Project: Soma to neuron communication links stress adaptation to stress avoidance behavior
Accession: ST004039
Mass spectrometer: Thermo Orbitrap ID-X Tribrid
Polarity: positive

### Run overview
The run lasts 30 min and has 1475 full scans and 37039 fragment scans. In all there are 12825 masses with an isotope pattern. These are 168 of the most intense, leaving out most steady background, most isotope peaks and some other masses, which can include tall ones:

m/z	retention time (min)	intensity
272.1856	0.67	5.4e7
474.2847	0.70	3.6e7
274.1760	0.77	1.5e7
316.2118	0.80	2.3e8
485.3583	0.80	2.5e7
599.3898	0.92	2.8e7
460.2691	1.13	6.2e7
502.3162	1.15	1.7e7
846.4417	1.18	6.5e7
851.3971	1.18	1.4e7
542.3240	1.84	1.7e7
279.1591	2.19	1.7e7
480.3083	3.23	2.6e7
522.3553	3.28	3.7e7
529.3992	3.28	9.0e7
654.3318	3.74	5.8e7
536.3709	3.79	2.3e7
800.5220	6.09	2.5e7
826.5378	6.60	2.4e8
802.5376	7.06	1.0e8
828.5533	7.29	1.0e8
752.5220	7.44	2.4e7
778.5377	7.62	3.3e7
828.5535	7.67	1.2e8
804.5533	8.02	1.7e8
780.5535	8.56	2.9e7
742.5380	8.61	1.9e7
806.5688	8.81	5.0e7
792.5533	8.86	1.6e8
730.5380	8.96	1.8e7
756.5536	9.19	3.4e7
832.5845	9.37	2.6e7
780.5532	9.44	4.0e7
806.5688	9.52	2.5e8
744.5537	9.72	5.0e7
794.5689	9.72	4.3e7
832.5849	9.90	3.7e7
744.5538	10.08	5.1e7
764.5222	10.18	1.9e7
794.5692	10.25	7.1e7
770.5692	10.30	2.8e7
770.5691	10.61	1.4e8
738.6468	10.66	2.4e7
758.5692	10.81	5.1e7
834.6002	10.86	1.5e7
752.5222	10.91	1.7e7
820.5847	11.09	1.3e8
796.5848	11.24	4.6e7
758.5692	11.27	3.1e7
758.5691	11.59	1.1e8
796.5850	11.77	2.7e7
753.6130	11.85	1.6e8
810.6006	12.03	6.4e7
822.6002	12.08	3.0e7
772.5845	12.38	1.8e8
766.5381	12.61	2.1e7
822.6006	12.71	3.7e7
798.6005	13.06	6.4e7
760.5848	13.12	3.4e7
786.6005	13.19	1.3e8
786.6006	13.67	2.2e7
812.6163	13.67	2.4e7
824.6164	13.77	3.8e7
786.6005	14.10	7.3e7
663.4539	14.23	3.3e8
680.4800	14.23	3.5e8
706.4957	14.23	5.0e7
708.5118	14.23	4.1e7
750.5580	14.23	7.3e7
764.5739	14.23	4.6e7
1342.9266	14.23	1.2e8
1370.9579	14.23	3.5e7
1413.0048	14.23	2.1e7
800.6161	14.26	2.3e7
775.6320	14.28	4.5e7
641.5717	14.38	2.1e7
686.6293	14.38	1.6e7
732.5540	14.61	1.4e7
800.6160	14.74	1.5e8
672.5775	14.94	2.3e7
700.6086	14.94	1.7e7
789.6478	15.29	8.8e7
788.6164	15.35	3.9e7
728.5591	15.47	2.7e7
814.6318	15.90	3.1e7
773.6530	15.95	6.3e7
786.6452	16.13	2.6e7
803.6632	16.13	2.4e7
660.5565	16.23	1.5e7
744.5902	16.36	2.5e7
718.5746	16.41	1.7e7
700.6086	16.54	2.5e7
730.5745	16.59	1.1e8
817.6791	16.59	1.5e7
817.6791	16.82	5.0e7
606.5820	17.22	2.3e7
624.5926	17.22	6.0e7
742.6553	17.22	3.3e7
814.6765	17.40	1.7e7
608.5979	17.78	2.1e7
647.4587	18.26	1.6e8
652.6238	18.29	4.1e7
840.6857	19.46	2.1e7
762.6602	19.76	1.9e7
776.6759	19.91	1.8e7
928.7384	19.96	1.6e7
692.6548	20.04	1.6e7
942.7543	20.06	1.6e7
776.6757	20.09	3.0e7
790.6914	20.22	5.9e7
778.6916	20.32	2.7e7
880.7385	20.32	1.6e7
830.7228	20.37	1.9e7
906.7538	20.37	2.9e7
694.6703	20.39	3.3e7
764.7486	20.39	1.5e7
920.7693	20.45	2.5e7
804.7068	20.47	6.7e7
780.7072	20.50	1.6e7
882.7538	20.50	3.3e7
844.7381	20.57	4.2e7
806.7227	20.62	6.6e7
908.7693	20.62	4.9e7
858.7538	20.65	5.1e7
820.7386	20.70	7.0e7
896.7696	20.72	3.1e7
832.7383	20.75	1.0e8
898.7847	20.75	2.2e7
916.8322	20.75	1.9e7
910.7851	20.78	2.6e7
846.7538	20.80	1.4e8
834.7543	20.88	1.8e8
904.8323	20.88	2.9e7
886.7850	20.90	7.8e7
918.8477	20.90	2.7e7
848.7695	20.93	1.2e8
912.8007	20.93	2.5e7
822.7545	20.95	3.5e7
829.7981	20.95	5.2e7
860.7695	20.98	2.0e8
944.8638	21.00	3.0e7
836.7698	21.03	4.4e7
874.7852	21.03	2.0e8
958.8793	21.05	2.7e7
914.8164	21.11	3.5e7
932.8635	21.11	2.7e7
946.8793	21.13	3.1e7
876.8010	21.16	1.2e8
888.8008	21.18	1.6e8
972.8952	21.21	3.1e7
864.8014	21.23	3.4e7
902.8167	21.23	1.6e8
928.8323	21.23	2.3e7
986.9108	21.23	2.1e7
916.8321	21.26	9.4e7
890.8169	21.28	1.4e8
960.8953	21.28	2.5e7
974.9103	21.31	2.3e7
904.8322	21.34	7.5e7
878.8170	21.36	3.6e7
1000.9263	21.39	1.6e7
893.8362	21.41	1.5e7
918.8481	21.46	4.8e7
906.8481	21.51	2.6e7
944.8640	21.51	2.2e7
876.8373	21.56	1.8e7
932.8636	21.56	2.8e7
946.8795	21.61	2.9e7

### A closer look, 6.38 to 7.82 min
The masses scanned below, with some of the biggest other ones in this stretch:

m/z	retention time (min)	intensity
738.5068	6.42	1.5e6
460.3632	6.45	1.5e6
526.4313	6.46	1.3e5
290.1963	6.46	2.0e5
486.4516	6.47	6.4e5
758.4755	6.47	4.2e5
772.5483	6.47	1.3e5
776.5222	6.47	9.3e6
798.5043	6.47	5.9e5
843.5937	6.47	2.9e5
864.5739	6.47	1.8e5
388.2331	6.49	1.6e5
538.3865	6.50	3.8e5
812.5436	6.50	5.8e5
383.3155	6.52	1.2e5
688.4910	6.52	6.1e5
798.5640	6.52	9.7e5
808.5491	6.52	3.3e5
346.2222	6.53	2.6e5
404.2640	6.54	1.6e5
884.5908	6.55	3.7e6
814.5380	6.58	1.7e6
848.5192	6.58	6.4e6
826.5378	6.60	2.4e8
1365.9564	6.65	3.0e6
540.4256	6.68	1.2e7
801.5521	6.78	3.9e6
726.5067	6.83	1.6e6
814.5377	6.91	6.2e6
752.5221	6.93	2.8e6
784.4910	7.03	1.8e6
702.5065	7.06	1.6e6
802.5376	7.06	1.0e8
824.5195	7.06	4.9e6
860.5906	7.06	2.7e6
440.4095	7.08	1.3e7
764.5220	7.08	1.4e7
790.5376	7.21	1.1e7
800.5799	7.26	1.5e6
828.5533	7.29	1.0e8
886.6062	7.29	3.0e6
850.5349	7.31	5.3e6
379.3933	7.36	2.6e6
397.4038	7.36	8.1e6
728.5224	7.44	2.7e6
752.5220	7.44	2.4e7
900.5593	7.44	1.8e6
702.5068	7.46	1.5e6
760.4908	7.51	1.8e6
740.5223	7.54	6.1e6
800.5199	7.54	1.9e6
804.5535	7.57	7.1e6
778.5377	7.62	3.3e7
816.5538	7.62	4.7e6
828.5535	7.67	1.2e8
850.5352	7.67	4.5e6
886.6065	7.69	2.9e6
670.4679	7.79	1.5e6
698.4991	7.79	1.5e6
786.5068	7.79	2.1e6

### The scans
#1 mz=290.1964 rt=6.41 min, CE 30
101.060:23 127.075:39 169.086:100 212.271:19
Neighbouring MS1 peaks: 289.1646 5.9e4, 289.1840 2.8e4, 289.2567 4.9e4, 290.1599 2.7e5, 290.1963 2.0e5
Best ion formula, uncertain: C14H28NO5+. A better scan would help confirm this. Much of the strong signal is not assigned to this ion. The spectrum may be mixed.

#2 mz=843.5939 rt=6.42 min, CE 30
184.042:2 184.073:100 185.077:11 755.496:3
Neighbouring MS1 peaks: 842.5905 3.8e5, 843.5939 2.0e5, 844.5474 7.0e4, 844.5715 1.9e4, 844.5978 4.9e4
A weak lead: PC 38:4;O2, C46H84NO10P, [M+H]+. What was isolated is the M+1 isotope of that ion.

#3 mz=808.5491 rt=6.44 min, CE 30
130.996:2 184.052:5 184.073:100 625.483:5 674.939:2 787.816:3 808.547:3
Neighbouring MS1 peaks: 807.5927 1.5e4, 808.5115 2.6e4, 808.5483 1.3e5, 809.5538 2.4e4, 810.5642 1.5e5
Best ion formula, uncertain: C45H79NO9P+.
Annotated peaks:
184.073 C5H15NO4P+
625.483 C40H65O5+
808.547 C45H79NO9P+ precursor

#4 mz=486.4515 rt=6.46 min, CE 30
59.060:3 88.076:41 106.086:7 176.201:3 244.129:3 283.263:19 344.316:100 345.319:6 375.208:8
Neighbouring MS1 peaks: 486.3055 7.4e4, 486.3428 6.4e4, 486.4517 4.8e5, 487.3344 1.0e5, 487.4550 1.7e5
Best ion formula, uncertain: C29H60NO4+.
Annotated peaks:
88.076 C4H10NO+
106.086 C4H12NO2+
283.263 C18H35O2+
344.316 C20H42NO3+

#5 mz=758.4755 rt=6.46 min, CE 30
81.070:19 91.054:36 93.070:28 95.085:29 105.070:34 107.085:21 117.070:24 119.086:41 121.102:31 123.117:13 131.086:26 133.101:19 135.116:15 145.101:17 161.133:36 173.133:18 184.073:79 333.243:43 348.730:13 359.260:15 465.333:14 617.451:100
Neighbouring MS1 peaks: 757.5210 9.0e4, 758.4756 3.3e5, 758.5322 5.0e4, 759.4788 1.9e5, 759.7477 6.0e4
Ion formula C43H69NO8P+; adduct and structure open. Likely class: Glycerophospholipids.
Annotated peaks:
81.070 C6H9+
91.054 C7H7+
93.070 C7H9+
95.085 C7H11+
105.070 C8H9+
107.085 C8H11+
117.070 C9H9+
119.086 C9H11+
121.102 C9H13+
123.117 C9H15+
131.086 C10H11+
133.101 C10H13+
135.116 C10H15+
145.101 C11H13+
173.133 C13H17+
184.073 C5H15NO4P+
359.260 C26H33N+•
465.333 C24H50O6P+

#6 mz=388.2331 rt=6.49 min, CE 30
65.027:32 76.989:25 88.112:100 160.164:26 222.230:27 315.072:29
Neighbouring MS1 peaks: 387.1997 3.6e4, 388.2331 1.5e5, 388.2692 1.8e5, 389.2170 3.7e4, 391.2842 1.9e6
Best ion formula, uncertain: C19H34NO7+. This ion alone may not settle the call. The spectrum may be mixed.
Annotated peaks:
65.027 C4H3N+•
88.112 C5H14N+

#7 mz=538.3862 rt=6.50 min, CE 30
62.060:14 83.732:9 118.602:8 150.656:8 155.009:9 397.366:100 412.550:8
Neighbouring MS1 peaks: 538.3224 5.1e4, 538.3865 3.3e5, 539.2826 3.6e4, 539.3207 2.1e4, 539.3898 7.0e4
A weak lead: LPE 22:0, C27H56NO7P, [M+H]+.
Annotated peaks:
62.060 C2H8NO+
397.366 C25H49O3+

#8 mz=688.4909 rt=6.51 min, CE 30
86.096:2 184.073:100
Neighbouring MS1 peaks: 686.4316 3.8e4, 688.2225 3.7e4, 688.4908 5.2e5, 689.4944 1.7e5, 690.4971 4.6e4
Ion formula C37H71NO8P+; adduct and structure open.
Annotated peaks:
184.073 C5H15NO4P+

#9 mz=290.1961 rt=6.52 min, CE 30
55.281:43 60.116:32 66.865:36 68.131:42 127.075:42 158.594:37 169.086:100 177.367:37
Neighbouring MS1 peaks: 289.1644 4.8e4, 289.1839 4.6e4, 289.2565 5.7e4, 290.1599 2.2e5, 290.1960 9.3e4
Best ion formula, uncertain: C14H28NO5+. A better scan would help confirm this. Much of the strong signal is not assigned to this ion. The spectrum may be mixed.

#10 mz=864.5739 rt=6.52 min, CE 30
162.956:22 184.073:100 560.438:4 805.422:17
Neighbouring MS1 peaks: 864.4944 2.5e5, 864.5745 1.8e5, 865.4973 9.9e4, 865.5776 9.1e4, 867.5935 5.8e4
Ion formula C46H84NNaO10P+; adduct and structure open. This ion alone may not settle the call.

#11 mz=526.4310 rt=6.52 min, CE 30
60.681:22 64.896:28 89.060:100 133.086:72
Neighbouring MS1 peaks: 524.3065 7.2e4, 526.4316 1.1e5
Best ion formula, uncertain: C27H60NO8+.

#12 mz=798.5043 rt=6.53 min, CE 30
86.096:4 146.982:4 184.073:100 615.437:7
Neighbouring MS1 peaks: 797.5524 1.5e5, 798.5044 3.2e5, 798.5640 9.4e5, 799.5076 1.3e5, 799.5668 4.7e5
Best ion formula, uncertain: C41H78KNO9P+. The spectrum may be mixed.
Annotated peaks:
86.096 C5H12N+

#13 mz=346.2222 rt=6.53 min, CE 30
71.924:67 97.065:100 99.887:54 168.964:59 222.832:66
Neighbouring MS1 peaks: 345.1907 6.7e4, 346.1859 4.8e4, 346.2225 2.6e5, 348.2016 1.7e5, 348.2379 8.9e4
Best ion formula, uncertain: C17H32NO6+. A better scan would help confirm this. Much of the strong signal is not assigned to this ion.

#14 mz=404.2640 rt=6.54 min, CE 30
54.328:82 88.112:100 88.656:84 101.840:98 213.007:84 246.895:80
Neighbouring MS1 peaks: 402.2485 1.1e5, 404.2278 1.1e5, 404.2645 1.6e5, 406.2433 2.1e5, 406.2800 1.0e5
Best ion formula, uncertain: C20H38NO7+. A better scan would help confirm this. Much of the strong signal is not assigned to this ion.

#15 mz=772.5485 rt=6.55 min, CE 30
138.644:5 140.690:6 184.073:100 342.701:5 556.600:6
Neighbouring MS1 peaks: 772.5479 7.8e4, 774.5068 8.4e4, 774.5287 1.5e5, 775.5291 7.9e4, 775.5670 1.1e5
Probably PC 34:3;O, C42H78NO9P, as [M+H]+.
Annotated peaks:
184.073 C5H15NO4P+

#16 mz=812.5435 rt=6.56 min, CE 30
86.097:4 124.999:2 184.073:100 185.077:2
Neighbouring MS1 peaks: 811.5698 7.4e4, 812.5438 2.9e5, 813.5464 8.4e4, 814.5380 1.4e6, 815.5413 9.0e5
Ion formula C44H79NO10P+; adduct and structure open. Likely class: Glycerophospholipids.
Annotated peaks:
86.097 C5H12N+
184.073 C5H15NO4P+

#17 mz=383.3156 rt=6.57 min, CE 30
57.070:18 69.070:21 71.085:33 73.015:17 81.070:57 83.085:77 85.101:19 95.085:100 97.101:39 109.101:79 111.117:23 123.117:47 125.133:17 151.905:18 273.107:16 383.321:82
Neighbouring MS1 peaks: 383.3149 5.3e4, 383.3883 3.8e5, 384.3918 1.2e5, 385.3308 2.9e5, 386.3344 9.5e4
Tentative formulas, best first: C23H43O4+, score 0.90. Assuming C23H43O4+: peaks explained: 125.133 C9H17+, 123.117 C9H15+, 111.117 C8H15+, 109.101 C8H13+, 97.101 C7H13+, 95.085 C7H11+, 85.101 C6H13+, 83.085 C6H11+, 81.070 C6H9+, 71.085 C5H11+, 69.070 C5H9+, 57.070 C4H9+. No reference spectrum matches. The spectrum may be mixed.

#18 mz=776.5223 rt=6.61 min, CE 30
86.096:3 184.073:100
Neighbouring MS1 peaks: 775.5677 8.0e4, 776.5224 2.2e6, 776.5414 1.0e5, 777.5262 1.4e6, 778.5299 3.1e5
C44H75NO8P+; most likely C44H74NO8P as [M+H]+. No structure assigned.
Annotated peaks:
184.073 C5H15NO4P+

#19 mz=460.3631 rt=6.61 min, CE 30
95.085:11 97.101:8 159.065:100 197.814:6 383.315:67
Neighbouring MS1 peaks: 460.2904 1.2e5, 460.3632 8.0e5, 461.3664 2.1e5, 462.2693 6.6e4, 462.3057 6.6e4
Ion formula C25H50NO6+; adduct and structure open. Likely class: Glycerolipids.
Annotated peaks:
95.085 C7H11+
97.101 C7H13+
159.065 C7H11O4+
383.315 C23H43O4+ loss of C2H7NO2

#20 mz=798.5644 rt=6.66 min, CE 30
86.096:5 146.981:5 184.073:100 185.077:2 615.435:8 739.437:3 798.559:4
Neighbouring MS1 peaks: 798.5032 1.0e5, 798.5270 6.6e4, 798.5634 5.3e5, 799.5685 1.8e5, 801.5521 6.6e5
Lipid PC 36:4;O (C44H80NO9P, [M+H]+); chains and positions are not fixed.
Annotated peaks:
86.096 C5H12N+
184.073 C5H15NO4P+
798.559 C44H81NO9P+ precursor

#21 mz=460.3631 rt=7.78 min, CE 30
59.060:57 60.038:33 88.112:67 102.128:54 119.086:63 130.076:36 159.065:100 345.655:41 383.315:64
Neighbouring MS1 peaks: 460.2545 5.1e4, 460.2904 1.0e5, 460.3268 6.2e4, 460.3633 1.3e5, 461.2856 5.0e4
Ion formula C25H50NO6+; adduct and structure open.
Annotated peaks:
119.086 C9H11+
159.065 C7H11O4+
383.315 C23H43O4+ loss of C2H7NO2

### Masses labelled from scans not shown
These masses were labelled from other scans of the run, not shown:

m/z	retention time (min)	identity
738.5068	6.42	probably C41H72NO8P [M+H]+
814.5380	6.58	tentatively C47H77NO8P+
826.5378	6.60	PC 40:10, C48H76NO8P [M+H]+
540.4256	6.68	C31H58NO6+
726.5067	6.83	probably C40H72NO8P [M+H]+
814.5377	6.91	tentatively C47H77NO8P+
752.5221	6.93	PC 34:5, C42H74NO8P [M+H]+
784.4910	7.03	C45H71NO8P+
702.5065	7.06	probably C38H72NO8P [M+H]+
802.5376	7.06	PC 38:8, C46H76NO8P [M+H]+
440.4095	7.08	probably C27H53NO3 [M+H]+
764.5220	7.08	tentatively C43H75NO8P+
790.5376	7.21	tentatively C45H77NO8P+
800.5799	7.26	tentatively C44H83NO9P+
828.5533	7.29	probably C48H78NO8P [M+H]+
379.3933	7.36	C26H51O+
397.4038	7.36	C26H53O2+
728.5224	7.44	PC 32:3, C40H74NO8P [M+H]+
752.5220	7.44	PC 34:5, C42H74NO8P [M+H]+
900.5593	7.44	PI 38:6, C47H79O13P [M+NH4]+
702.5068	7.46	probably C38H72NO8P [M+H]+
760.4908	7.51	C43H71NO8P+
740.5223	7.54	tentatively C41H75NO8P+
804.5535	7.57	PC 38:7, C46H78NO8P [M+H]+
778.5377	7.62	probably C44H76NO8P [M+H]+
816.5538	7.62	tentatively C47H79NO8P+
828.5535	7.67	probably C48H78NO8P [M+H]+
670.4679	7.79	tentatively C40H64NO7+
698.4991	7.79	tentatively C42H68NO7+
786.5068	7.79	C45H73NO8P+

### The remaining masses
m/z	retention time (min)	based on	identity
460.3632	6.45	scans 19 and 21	C25H50NO6+
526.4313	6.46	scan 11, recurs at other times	tentatively C27H60NO8+ (perhaps background, or a peak's tail)
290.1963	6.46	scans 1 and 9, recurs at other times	tentatively C14H28NO5+ (the spectrum may be mixed) (perhaps background, or a peak's tail)
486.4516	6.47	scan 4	tentatively C29H60NO4+
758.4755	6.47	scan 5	C43H69NO8P+
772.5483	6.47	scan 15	likely PC 34:3;O, C42H78NO9P [M+H]+
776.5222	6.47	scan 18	probably C44H74NO8P [M+H]+
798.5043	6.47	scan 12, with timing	tentatively C41H78KNO9P+ (the spectrum may be mixed), though it may just be [M+Na]+ of the molecule that gives 776.5222 (C44H74NO8P)
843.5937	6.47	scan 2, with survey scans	probably an isotope peak of 842.5904
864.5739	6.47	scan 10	probably C46H84NNaO10P+
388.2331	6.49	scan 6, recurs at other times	tentatively C19H34NO7+ (the spectrum may be mixed) (perhaps background, or a peak's tail)
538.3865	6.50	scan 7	tentatively LPE 22:0, C27H56NO7P [M+H]+
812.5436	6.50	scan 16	C44H79NO10P+
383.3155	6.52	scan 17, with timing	probably an in-source fragment of the molecule that gives 460.3632 (C25H50NO6+)
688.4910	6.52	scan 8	C37H71NO8P+
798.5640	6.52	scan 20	PC 36:4;O, C44H80NO9P [M+H]+
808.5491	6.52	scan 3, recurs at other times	tentatively C45H79NO9P+ (perhaps background, or a peak's tail)
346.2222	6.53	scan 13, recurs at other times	tentatively C17H32NO6+ (the spectrum may be mixed) (perhaps background, or a peak's tail)
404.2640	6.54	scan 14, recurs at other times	tentatively C20H38NO7+ (the spectrum may be mixed) (perhaps background, or a peak's tail)
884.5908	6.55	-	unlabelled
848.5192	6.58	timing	probably [M+Na]+ of the molecule that gives 826.5378 (PC 40:10)
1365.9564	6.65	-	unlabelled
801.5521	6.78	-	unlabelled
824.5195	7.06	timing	probably [M+Na]+ of the molecule that gives 802.5376 (PC 38:8)
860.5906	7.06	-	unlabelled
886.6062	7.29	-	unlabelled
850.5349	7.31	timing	probably [M+Na]+ of the molecule that gives 828.5533 (C48H78NO8P)
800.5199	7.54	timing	probably [M+Na]+ of the molecule that gives 778.5377 (C44H76NO8P)
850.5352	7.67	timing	probably [M+Na]+ of the molecule that gives 828.5535 (C48H78NO8P)
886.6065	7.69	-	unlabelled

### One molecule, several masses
- At 6.60 min, 2 masses probably come from one molecule, PC 40:10 (C48H76NO8P): 826.5378 [M+H]+ and 848.5192 [M+Na]+.
- At 7.06 min, 2 masses probably come from one molecule, PC 38:8 (C46H76NO8P): 802.5376 [M+H]+ and 824.5195 [M+Na]+.
- At 7.29 min, 2 masses probably come from one molecule, C48H78NO8P: 828.5533 [M+H]+ and 850.5349 [M+Na]+.
- At 7.62 min, 2 masses probably come from one molecule, C44H76NO8P: 778.5377 [M+H]+ and 800.5199 [M+Na]+.
- At 7.67 min, 2 masses probably come from one molecule, C48H78NO8P: 828.5535 [M+H]+ and 850.5352 [M+Na]+.